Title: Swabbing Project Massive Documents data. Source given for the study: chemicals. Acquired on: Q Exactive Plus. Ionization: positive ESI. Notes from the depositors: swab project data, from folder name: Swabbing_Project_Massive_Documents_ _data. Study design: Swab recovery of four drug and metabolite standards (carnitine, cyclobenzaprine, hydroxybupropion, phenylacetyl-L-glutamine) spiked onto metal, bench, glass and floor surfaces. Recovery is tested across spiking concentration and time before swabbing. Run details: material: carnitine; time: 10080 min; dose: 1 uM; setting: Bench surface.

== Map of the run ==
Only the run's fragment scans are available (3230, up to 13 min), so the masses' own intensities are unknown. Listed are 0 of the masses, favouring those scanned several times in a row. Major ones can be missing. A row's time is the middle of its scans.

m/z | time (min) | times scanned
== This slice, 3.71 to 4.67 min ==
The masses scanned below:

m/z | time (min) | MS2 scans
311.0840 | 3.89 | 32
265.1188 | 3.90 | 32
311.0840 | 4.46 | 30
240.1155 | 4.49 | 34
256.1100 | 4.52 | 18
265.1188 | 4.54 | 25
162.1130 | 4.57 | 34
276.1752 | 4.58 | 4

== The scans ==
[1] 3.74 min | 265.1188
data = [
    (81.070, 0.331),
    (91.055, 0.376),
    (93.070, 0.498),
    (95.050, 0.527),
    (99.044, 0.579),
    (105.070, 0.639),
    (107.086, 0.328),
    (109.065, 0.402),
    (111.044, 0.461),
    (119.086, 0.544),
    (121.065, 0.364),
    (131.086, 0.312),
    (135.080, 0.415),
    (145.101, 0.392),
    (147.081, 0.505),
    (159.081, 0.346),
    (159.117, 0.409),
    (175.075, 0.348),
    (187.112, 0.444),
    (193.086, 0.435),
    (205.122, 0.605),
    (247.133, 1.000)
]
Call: The ion is C13H17N2O4+. A better scan would help confirm this.
Peak formulas, by exact mass: 81.070: C6H9+; 91.055: C7H7+; 93.070: C7H9+; 95.050: C6H7O+; 99.044: C5H7O2+; 105.070: C8H9+; 107.086: C8H11+; 109.065: C7H9O+; 111.044: C6H7O2+; 119.086: C9H11+; 121.065: C8H9O+; 131.086: C10H11+; 135.080: C9H11O+; 145.101: C11H13+; 147.081: C10H11O+; 159.081: C11H11O+; 159.117: C12H15+; 175.075: C11H11O2+; 193.086: C11H13O3+

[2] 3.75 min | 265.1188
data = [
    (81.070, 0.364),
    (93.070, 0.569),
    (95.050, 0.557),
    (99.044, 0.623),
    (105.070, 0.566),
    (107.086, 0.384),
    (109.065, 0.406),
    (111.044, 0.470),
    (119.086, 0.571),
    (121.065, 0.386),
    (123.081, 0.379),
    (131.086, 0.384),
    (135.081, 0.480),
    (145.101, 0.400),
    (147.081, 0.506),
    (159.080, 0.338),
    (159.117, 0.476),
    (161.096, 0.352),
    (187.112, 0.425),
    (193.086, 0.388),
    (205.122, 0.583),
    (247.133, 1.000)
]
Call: The ion is C13H17N2O4+. A better scan would help confirm this.
Peak formulas, by exact mass: 81.070: C6H9+; 93.070: C7H9+; 95.050: C6H7O+; 99.044: C5H7O2+; 105.070: C8H9+; 107.086: C8H11+; 109.065: C7H9O+; 111.044: C6H7O2+; 119.086: C9H11+; 121.065: C8H9O+; 123.081: C8H11O+; 131.086: C10H11+; 135.081: C9H11O+; 145.101: C11H13+; 147.081: C10H11O+; 159.080: C11H11O+; 159.117: C12H15+; 161.096: C11H13O+; 193.086: C11H13O3+

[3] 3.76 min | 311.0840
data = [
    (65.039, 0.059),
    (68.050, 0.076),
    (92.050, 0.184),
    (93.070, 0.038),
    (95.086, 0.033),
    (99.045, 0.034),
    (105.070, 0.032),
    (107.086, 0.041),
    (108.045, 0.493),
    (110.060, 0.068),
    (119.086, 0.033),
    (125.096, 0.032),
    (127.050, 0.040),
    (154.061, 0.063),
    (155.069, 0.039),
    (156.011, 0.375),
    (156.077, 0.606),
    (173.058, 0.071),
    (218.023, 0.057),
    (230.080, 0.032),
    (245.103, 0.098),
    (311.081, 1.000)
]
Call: [M+H]+ of C12H14N4O4S; probably Sulfadimethoxine, COc1cc(NS(=O)(=O)c2ccc(N)cc2)nc(OC)n1 or a near isomer.
Peak formulas, by exact mass: 65.039: C5H5+; 68.050: C4H6N+; 92.050: C6H6N+; 93.070: C7H9+; 95.086: C7H11+; 99.045: C5H7O2+; 105.070: C8H9+; 107.086: C8H11+; 108.045: C6H6NO+; 110.060: C6H8NO+; 119.086: C9H11+; 125.096: C8H13O+; 127.050: C5H7N2O2+; 154.061: C6H8N3O2+; 156.011: C6H6NO2S+; 156.077: C6H10N3O2+; 173.058: C9H7N3O+•; 218.023: C6H8N3O4S+; 245.103: C12H13N4O2+; 311.081: C12H15N4O4S+ (precursor)
Ranked candidates for C12H14N4O4S [M+H]+: 37% Sulfadimethoxine, COc1cc(NS(=O)(=O)c2ccc(N)cc2)nc(OC)n1; 11% Sulfadoxine, COc1ncnc(NS(=O)(=O)c2ccc(N)cc2)c1OC; 4% sulphamoprine, COc1cc(OC)nc(NS(=O)(=O)c2ccc(N)cc2)n1; 48% not listed

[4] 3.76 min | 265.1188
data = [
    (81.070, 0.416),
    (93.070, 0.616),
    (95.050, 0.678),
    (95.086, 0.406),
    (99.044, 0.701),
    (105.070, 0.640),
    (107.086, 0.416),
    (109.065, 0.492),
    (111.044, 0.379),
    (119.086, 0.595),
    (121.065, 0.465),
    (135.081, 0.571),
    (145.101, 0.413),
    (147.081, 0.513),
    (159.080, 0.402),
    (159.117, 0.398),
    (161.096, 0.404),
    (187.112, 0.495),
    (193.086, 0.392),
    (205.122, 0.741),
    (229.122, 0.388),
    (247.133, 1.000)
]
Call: The ion is C13H17N2O4+. Likely class: Carboxylic acids and derivatives. A better scan would help confirm this.
Peak formulas, by exact mass: 81.070: C6H9+; 93.070: C7H9+; 95.050: C6H7O+; 95.086: C7H11+; 99.044: C5H7O2+; 105.070: C8H9+; 107.086: C8H11+; 109.065: C7H9O+; 111.044: C6H7O2+; 119.086: C9H11+; 121.065: C8H9O+; 135.081: C9H11O+; 145.101: C11H13+; 147.081: C10H11O+; 159.080: C11H11O+; 159.117: C12H15+; 161.096: C11H13O+; 193.086: C11H13O3+

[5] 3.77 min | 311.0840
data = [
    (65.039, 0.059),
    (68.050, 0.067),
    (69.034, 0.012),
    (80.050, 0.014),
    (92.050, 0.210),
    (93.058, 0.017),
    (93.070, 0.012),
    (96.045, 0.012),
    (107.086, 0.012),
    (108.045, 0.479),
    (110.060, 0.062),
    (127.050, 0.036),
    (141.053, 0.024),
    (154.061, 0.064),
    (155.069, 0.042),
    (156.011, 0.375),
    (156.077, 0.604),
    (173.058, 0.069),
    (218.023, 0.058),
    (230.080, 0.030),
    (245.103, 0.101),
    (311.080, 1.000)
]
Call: [M+H]+ of C12H14N4O4S; probably Sulfadimethoxine, COc1cc(NS(=O)(=O)c2ccc(N)cc2)nc(OC)n1 or a near isomer.
Peak formulas, by exact mass: 65.039: C5H5+; 68.050: C4H6N+; 92.050: C6H6N+; 108.045: C6H6NO+; 110.060: C6H8NO+; 127.050: C5H7N2O2+; 154.061: C6H8N3O2+; 156.011: C6H6NO2S+; 156.077: C6H10N3O2+; 173.058: C9H7N3O+•; 218.023: C6H8N3O4S+; 245.103: C12H13N4O2+; 311.080: C12H15N4O4S+ (precursor)
Ranked candidates for C12H14N4O4S [M+H]+: 37% Sulfadimethoxine, COc1cc(NS(=O)(=O)c2ccc(N)cc2)nc(OC)n1; 11% Sulfadoxine, COc1ncnc(NS(=O)(=O)c2ccc(N)cc2)c1OC; 4% sulphamoprine, COc1cc(OC)nc(NS(=O)(=O)c2ccc(N)cc2)n1; 48% not listed

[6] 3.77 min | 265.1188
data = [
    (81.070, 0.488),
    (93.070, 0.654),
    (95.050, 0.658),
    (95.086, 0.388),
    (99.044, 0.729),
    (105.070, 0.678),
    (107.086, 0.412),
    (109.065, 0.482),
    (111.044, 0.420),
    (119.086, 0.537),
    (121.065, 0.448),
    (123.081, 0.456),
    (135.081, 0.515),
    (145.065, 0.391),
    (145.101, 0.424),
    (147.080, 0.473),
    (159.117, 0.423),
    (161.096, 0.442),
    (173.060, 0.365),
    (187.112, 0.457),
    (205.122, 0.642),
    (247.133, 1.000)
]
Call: The ion is C13H17N2O4+. Likely class: Carboxylic acids and derivatives. A better scan would help confirm this.
Peak formulas, by exact mass: 81.070: C6H9+; 93.070: C7H9+; 95.050: C6H7O+; 95.086: C7H11+; 99.044: C5H7O2+; 105.070: C8H9+; 107.086: C8H11+; 109.065: C7H9O+; 111.044: C6H7O2+; 119.086: C9H11+; 121.065: C8H9O+; 123.081: C8H11O+; 135.081: C9H11O+; 145.065: C10H9O+; 145.101: C11H13+; 147.080: C10H11O+; 159.117: C12H15+; 161.096: C11H13O+; 173.060: C11H9O2+

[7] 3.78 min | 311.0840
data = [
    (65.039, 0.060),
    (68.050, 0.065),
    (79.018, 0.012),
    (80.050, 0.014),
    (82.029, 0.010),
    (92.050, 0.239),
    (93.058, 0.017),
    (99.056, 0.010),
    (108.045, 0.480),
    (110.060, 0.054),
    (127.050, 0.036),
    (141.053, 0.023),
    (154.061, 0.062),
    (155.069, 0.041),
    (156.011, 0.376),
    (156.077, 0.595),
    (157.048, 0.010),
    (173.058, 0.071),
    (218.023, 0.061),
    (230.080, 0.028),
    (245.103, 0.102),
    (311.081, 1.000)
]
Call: [M+H]+ of C12H14N4O4S; probably Sulfadimethoxine, COc1cc(NS(=O)(=O)c2ccc(N)cc2)nc(OC)n1 or a near isomer.
Peak formulas, by exact mass: 65.039: C5H5+; 68.050: C4H6N+; 92.050: C6H6N+; 108.045: C6H6NO+; 110.060: C6H8NO+; 127.050: C5H7N2O2+; 154.061: C6H8N3O2+; 156.011: C6H6NO2S+; 156.077: C6H10N3O2+; 173.058: C9H7N3O+•; 218.023: C6H8N3O4S+; 245.103: C12H13N4O2+; 311.081: C12H15N4O4S+ (precursor)
Ranked candidates for C12H14N4O4S [M+H]+: 37% Sulfadimethoxine, COc1cc(NS(=O)(=O)c2ccc(N)cc2)nc(OC)n1; 11% Sulfadoxine, COc1ncnc(NS(=O)(=O)c2ccc(N)cc2)c1OC; 4% sulphamoprine, COc1cc(OC)nc(NS(=O)(=O)c2ccc(N)cc2)n1; 48% not listed

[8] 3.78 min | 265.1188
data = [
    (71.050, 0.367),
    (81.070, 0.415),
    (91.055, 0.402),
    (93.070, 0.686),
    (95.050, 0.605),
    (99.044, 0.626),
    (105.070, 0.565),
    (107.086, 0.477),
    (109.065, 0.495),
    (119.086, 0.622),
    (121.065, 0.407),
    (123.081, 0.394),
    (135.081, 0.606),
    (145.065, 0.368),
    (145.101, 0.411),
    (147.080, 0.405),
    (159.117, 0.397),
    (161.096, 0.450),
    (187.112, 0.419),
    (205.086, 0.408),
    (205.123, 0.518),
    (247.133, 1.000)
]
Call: The ion is C13H17N2O4+. A better scan would help confirm this.
Peak formulas, by exact mass: 71.050: C4H7O+; 81.070: C6H9+; 91.055: C7H7+; 93.070: C7H9+; 95.050: C6H7O+; 99.044: C5H7O2+; 105.070: C8H9+; 107.086: C8H11+; 109.065: C7H9O+; 119.086: C9H11+; 121.065: C8H9O+; 123.081: C8H11O+; 135.081: C9H11O+; 145.065: C10H9O+; 145.101: C11H13+; 147.080: C10H11O+; 159.117: C12H15+; 161.096: C11H13O+; 205.086: C12H13O3+

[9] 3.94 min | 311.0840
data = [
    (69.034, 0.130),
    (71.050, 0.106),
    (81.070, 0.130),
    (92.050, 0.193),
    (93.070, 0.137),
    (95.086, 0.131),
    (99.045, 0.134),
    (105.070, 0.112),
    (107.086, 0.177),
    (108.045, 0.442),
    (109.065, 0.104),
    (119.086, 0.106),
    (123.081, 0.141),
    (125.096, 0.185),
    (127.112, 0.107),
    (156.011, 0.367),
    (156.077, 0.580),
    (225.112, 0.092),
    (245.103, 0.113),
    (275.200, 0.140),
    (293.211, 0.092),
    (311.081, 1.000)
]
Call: [M+H]+ of C12H14N4O4S; probably Sulfadimethoxine, COc1cc(NS(=O)(=O)c2ccc(N)cc2)nc(OC)n1 or a near isomer.
Peak formulas, by exact mass: 69.034: C4H5O+; 71.050: C4H7O+; 81.070: C6H9+; 92.050: C6H6N+; 93.070: C7H9+; 95.086: C7H11+; 99.045: C5H7O2+; 105.070: C8H9+; 107.086: C8H11+; 108.045: C6H6NO+; 109.065: C7H9O+; 119.086: C9H11+; 123.081: C8H11O+; 125.096: C8H13O+; 156.011: C6H6NO2S+; 156.077: C6H10N3O2+; 225.112: C10H15N3O3+•; 245.103: C12H13N4O2+; 311.081: C12H15N4O4S+ (precursor)
Ranked candidates for C12H14N4O4S [M+H]+: 34% Sulfadimethoxine, COc1cc(NS(=O)(=O)c2ccc(N)cc2)nc(OC)n1; 11% Sulfadoxine, COc1ncnc(NS(=O)(=O)c2ccc(N)cc2)c1OC; 4% sulphamoprine, COc1cc(OC)nc(NS(=O)(=O)c2ccc(N)cc2)n1; 51% not listed

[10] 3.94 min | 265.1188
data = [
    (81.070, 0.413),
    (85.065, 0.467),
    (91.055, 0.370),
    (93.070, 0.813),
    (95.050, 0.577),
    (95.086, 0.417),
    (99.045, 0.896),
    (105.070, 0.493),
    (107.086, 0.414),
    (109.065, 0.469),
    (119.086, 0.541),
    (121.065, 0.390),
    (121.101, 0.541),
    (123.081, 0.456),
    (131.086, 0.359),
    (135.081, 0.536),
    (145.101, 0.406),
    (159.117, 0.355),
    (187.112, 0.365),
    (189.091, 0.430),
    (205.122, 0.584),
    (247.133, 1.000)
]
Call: The ion is C13H17N2O4+. A better scan would help confirm this.
Peak formulas, by exact mass: 81.070: C6H9+; 85.065: C5H9O+; 91.055: C7H7+; 93.070: C7H9+; 95.050: C6H7O+; 95.086: C7H11+; 99.045: C5H7O2+; 105.070: C8H9+; 107.086: C8H11+; 109.065: C7H9O+; 119.086: C9H11+; 121.065: C8H9O+; 121.101: C9H13+; 123.081: C8H11O+; 131.086: C10H11+; 135.081: C9H11O+; 145.101: C11H13+; 159.117: C12H15+; 189.091: C12H13O2+

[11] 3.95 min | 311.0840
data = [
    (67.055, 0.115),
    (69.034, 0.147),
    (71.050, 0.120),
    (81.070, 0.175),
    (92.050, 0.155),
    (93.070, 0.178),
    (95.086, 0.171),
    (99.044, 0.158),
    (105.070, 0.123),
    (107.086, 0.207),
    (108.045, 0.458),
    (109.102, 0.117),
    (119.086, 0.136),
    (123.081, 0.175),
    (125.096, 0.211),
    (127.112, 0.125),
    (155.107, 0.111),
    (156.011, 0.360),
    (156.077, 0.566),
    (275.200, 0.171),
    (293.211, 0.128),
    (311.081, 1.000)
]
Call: Tentatively Sulfadimethoxine, COc1cc(NS(=O)(=O)c2ccc(N)cc2)nc(OC)n1 or a related isomer (C12H14N4O4S, [M+H]+).
Peak formulas, by exact mass: 67.055: C5H7+; 69.034: C4H5O+; 71.050: C4H7O+; 81.070: C6H9+; 92.050: C6H6N+; 93.070: C7H9+; 95.086: C7H11+; 99.044: C5H7O2+; 105.070: C8H9+; 107.086: C8H11+; 108.045: C6H6NO+; 109.102: C8H13+; 119.086: C9H11+; 123.081: C8H11O+; 125.096: C8H13O+; 155.107: C9H15O2+; 156.011: C6H6NO2S+; 156.077: C6H10N3O2+; 311.081: C12H15N4O4S+ (precursor)
Ranked candidates for C12H14N4O4S [M+H]+: 45% Sulfadimethoxine, COc1cc(NS(=O)(=O)c2ccc(N)cc2)nc(OC)n1; 9% Sulfadoxine, COc1ncnc(NS(=O)(=O)c2ccc(N)cc2)c1OC; 46% not listed

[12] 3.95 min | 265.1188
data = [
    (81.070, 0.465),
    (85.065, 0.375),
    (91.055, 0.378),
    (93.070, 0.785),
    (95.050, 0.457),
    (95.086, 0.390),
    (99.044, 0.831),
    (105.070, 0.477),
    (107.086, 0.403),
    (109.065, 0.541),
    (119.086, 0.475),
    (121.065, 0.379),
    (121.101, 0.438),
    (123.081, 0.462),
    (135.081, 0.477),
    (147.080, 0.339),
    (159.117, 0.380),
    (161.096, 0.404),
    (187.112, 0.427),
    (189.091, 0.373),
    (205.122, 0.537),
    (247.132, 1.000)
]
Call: The ion is C13H17N2O4+. A better scan would help confirm this.
Peak formulas, by exact mass: 81.070: C6H9+; 85.065: C5H9O+; 91.055: C7H7+; 93.070: C7H9+; 95.050: C6H7O+; 95.086: C7H11+; 99.044: C5H7O2+; 105.070: C8H9+; 107.086: C8H11+; 109.065: C7H9O+; 119.086: C9H11+; 121.065: C8H9O+; 121.101: C9H13+; 123.081: C8H11O+; 135.081: C9H11O+; 147.080: C10H11O+; 159.117: C12H15+; 161.096: C11H13O+; 189.091: C12H13O2+

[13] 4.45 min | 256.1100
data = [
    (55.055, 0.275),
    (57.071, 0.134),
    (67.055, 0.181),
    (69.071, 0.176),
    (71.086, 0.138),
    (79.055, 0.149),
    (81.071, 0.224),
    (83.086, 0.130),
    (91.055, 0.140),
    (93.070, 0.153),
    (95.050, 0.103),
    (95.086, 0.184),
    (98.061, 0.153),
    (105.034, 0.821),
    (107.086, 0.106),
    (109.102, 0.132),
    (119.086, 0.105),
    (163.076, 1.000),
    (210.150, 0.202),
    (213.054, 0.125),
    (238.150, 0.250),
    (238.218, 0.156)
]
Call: Low-mass fragments fit 119.086 C9H11+, 109.102 C8H13+, 107.086 C8H11+, 95.086 C7H11+, 95.050 C6H7O+, 93.070 C7H9+, 91.055 C7H7+, 83.086 C6H11+, 81.071 C6H9+, 79.055 C6H7+, 71.086 C5H11+, 69.071 C5H9+, 67.055 C5H7+, 57.071 C4H9+, 55.055 C4H7+. Tentative formulas, best first: C13H19ClNO2+, score 0.16.

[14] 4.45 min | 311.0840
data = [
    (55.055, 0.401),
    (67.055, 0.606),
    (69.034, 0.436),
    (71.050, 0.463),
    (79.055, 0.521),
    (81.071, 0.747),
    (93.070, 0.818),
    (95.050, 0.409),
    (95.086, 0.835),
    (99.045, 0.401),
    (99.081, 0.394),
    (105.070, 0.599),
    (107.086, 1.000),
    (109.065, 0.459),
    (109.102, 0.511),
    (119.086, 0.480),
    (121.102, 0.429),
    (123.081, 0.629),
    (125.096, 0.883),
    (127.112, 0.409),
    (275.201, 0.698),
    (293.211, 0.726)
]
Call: Tentatively Sulfadimethoxine, COc1cc(NS(=O)(=O)c2ccc(N)cc2)nc(OC)n1 or a related isomer (C12H14N4O4S, [M+H]+). A better scan would help confirm this.
Peak formulas, by exact mass: 55.055: C4H7+; 67.055: C5H7+; 69.034: C4H5O+; 71.050: C4H7O+; 79.055: C6H7+; 81.071: C6H9+; 93.070: C7H9+; 95.050: C6H7O+; 95.086: C7H11+; 99.045: C5H7O2+; 99.081: C6H11O+; 105.070: C8H9+; 107.086: C8H11+; 109.065: C7H9O+; 109.102: C8H13+; 119.086: C9H11+; 121.102: C9H13+; 123.081: C8H11O+; 125.096: C8H13O+
Ranked candidates for C12H14N4O4S [M+H]+: 20% Sulfadimethoxine, COc1cc(NS(=O)(=O)c2ccc(N)cc2)nc(OC)n1; 6% Sulfadoxine, COc1ncnc(NS(=O)(=O)c2ccc(N)cc2)c1OC; 74% not listed

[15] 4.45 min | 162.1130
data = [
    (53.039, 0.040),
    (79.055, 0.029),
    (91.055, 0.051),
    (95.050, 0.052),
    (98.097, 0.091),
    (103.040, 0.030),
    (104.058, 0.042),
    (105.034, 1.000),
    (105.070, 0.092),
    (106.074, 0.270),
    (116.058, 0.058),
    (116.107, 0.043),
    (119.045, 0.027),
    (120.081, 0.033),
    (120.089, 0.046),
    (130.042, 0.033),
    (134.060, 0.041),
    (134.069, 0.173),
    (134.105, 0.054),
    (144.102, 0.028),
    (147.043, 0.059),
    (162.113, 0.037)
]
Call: The ion is C7H16NO3+. A better scan would help confirm this. Much of the strong signal is not assigned to this ion.

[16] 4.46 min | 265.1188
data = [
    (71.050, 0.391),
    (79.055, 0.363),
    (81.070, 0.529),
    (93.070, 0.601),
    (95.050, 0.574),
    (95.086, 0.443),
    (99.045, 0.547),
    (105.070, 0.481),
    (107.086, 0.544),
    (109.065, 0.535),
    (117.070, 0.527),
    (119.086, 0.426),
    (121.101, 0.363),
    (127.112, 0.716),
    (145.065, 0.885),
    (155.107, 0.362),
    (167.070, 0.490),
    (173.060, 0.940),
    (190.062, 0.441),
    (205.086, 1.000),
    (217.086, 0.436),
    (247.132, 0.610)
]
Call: Tentative composition C13H17N2O4+. A better scan would help confirm this.
Peak formulas, by exact mass: 71.050: C4H7O+; 79.055: C6H7+; 81.070: C6H9+; 93.070: C7H9+; 95.050: C6H7O+; 95.086: C7H11+; 99.045: C5H7O2+; 105.070: C8H9+; 107.086: C8H11+; 109.065: C7H9O+; 117.070: C9H9+; 119.086: C9H11+; 121.101: C9H13+; 145.065: C10H9O+; 155.107: C9H15O2+; 167.070: C9H11O3+; 173.060: C11H9O2+; 190.062: C11H10O3+•; 205.086: C12H13O3+

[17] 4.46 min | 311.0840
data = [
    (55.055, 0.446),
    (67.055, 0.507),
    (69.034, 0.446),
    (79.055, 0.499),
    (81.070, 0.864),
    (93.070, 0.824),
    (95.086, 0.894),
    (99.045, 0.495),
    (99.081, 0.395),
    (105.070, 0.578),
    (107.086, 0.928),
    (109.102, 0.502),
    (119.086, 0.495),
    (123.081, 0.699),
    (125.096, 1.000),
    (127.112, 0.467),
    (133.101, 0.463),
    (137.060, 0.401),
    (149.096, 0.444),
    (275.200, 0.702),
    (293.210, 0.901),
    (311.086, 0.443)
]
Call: Tentatively Sulfadimethoxine, COc1cc(NS(=O)(=O)c2ccc(N)cc2)nc(OC)n1 or a related isomer (C12H14N4O4S, [M+H]+). A better scan would help confirm this.
Peak formulas, by exact mass: 55.055: C4H7+; 67.055: C5H7+; 69.034: C4H5O+; 79.055: C6H7+; 81.070: C6H9+; 93.070: C7H9+; 95.086: C7H11+; 99.045: C5H7O2+; 99.081: C6H11O+; 105.070: C8H9+; 107.086: C8H11+; 109.102: C8H13+; 119.086: C9H11+; 123.081: C8H11O+; 125.096: C8H13O+; 133.101: C10H13+; 137.060: C8H9O2+; 149.096: C10H13O+
Ranked candidates for C12H14N4O4S [M+H]+: 20% Sulfadimethoxine, COc1cc(NS(=O)(=O)c2ccc(N)cc2)nc(OC)n1; 6% Sulfadoxine, COc1ncnc(NS(=O)(=O)c2ccc(N)cc2)c1OC; 74% not listed

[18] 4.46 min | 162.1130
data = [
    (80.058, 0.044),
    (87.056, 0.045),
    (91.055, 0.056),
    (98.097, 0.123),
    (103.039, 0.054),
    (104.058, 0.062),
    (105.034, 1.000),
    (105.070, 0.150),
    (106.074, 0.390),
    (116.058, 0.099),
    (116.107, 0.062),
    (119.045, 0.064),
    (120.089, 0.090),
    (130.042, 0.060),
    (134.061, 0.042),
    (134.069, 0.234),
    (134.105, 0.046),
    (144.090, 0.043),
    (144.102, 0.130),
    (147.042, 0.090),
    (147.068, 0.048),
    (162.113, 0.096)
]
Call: The ion is C7H16NO3+. A better scan would help confirm this. Much of the strong signal is not assigned to this ion.

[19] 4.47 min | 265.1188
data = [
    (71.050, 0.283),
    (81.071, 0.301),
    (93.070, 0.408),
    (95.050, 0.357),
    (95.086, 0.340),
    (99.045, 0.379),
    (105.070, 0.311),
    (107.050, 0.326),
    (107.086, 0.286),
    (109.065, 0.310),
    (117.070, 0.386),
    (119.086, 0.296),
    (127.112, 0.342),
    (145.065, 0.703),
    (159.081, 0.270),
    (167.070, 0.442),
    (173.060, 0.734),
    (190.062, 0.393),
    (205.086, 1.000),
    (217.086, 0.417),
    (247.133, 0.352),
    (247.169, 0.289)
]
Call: Tentative composition C13H17N2O4+. A better scan would help confirm this.
Peak formulas, by exact mass: 71.050: C4H7O+; 81.071: C6H9+; 93.070: C7H9+; 95.050: C6H7O+; 95.086: C7H11+; 99.045: C5H7O2+; 105.070: C8H9+; 107.050: C7H7O+; 107.086: C8H11+; 109.065: C7H9O+; 117.070: C9H9+; 119.086: C9H11+; 145.065: C10H9O+; 159.081: C11H11O+; 167.070: C9H11O3+; 173.060: C11H9O2+; 190.062: C11H10O3+•; 205.086: C12H13O3+

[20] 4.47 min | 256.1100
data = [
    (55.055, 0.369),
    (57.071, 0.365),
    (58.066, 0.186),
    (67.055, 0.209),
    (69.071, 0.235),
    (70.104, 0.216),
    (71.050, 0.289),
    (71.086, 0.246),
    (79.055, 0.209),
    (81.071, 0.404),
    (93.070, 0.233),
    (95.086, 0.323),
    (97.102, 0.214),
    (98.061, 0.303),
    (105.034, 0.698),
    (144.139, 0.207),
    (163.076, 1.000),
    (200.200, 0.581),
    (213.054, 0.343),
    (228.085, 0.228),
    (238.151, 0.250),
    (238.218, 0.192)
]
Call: Tentative composition C13H19ClNO2+. This spectrum alone may not be enough to confirm it.
Peak formulas, by exact mass: 55.055: C4H7+; 57.071: C4H9+; 58.066: C3H8N+; 67.055: C5H7+; 69.071: C5H9+; 71.050: C4H7O+; 71.086: C5H11+; 79.055: C6H7+; 81.071: C6H9+; 93.070: C7H9+; 95.086: C7H11+; 97.102: C7H13+; 98.061: C5H8NO+; 105.034: C7H5O+; 163.076: C10H11O2+; 213.054: C10H12ClNO2+•
Ranked candidates for C13H18ClNO2 [M+H]+: 14% Radafaxine, CC1NC(C)(C)COC1(O)c1cccc(Cl)c1; 3% hydroxybupropion, CC(NC(C)(C)CO)C(=O)c1cccc(Cl)c1; 83% not listed

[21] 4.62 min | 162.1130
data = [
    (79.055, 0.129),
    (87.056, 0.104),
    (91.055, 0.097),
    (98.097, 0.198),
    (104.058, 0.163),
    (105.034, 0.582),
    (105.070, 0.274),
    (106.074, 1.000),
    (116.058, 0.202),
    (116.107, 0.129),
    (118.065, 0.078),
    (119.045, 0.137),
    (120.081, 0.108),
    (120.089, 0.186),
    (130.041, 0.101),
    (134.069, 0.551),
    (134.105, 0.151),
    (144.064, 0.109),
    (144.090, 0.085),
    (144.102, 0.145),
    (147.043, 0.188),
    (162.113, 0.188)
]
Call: The ion is C7H16NO3+. A better scan would help confirm this. Much of the strong signal is not assigned to this ion.

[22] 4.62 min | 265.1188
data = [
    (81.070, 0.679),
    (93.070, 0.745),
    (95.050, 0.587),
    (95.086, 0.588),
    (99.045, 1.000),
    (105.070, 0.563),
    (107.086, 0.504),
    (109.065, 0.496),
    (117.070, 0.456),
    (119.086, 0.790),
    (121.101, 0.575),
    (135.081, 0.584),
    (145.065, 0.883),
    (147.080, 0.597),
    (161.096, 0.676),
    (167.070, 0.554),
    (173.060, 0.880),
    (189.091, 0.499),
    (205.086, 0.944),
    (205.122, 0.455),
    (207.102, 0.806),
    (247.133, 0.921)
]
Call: Tentative composition C13H17N2O4+.
Peak formulas, by exact mass: 81.070: C6H9+; 93.070: C7H9+; 95.050: C6H7O+; 95.086: C7H11+; 99.045: C5H7O2+; 105.070: C8H9+; 107.086: C8H11+; 109.065: C7H9O+; 117.070: C9H9+; 119.086: C9H11+; 121.101: C9H13+; 135.081: C9H11O+; 145.065: C10H9O+; 147.080: C10H11O+; 161.096: C11H13O+; 167.070: C9H11O3+; 173.060: C11H9O2+; 189.091: C12H13O2+; 205.086: C12H13O3+; 207.102: C12H15O3+

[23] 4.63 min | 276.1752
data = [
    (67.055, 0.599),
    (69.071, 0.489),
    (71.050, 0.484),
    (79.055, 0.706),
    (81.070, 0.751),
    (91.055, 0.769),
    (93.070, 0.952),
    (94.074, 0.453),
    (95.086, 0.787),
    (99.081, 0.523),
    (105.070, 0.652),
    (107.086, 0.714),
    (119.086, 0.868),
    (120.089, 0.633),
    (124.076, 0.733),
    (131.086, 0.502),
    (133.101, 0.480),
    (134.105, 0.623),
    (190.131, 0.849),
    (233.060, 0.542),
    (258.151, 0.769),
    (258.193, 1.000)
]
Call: The ion is C20H22N+. A better scan would help confirm this.

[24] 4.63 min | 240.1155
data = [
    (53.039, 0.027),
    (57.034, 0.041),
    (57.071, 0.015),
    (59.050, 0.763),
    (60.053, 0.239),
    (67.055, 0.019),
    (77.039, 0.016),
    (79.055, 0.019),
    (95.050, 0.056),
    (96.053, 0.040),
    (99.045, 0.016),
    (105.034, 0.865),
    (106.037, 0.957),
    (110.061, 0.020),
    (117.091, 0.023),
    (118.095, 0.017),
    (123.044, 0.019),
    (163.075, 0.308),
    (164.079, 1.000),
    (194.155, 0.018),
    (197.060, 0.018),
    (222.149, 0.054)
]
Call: Low-mass fragments fit 95.050 C6H7O+, 59.050 C3H7O+.

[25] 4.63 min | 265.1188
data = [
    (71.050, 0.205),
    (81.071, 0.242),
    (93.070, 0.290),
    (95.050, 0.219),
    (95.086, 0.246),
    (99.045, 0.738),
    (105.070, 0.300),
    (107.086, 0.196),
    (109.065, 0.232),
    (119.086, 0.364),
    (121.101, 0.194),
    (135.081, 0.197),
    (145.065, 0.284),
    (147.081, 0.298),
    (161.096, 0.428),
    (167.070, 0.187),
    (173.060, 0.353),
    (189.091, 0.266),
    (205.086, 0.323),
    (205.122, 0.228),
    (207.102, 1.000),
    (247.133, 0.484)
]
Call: [M+H]+ of C13H16N2O4, probably Phenylacetylglutamine, NC(=O)CCC(NC(=O)Cc1ccccc1)C(=O)O. A better scan would help confirm this.
Peak formulas, by exact mass: 71.050: C4H7O+; 81.071: C6H9+; 93.070: C7H9+ (piece *Cc1ccccc1); 95.050: C6H7O+; 95.086: C7H11+; 99.045: C5H7O2+; 105.070: C8H9+; 107.086: C8H11+; 109.065: C7H9O+; 119.086: C9H11+; 121.101: C9H13+; 135.081: C9H11O+; 145.065: C10H9O+; 147.081: C10H11O+; 161.096: C11H13O+; 167.070: C9H11O3+; 173.060: C11H9O2+; 189.091: C12H13O2+; 205.086: C12H13O3+; 207.102: C12H15O3+
Ranked candidates for C13H16N2O4 [M+H]+: 73% Phenylacetylglutamine, NC(=O)CCC(NC(=O)Cc1ccccc1)C(=O)O; 27% not listed

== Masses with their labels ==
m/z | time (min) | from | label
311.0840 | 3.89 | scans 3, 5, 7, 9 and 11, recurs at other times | likely Sulfadimethoxine or an isomer, C12H14N4O4S [M+H]+, often an added standard (perhaps background, or a peak's tail)
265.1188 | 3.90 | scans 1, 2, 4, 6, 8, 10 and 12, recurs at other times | probably C13H17N2O4+ (perhaps background, or a peak's tail)
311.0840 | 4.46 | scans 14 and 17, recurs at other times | tentatively Sulfadimethoxine or an isomer, C12H14N4O4S [M+H]+, often an added standard (perhaps background, or a peak's tail)
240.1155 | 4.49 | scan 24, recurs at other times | unknown (perhaps background, or a peak's tail)
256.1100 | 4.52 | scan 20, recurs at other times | tentatively C13H19ClNO2+ (perhaps background, or a peak's tail)
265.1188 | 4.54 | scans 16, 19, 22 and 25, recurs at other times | likely Phenylacetylglutamine, C13H16N2O4 [M+H]+ (perhaps background, or a peak's tail)
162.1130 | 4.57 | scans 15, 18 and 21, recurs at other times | probably C7H16NO3+ (the spectrum may be mixed) (perhaps background, or a peak's tail)
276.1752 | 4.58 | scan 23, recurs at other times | probably C20H22N+ (perhaps background, or a peak's tail)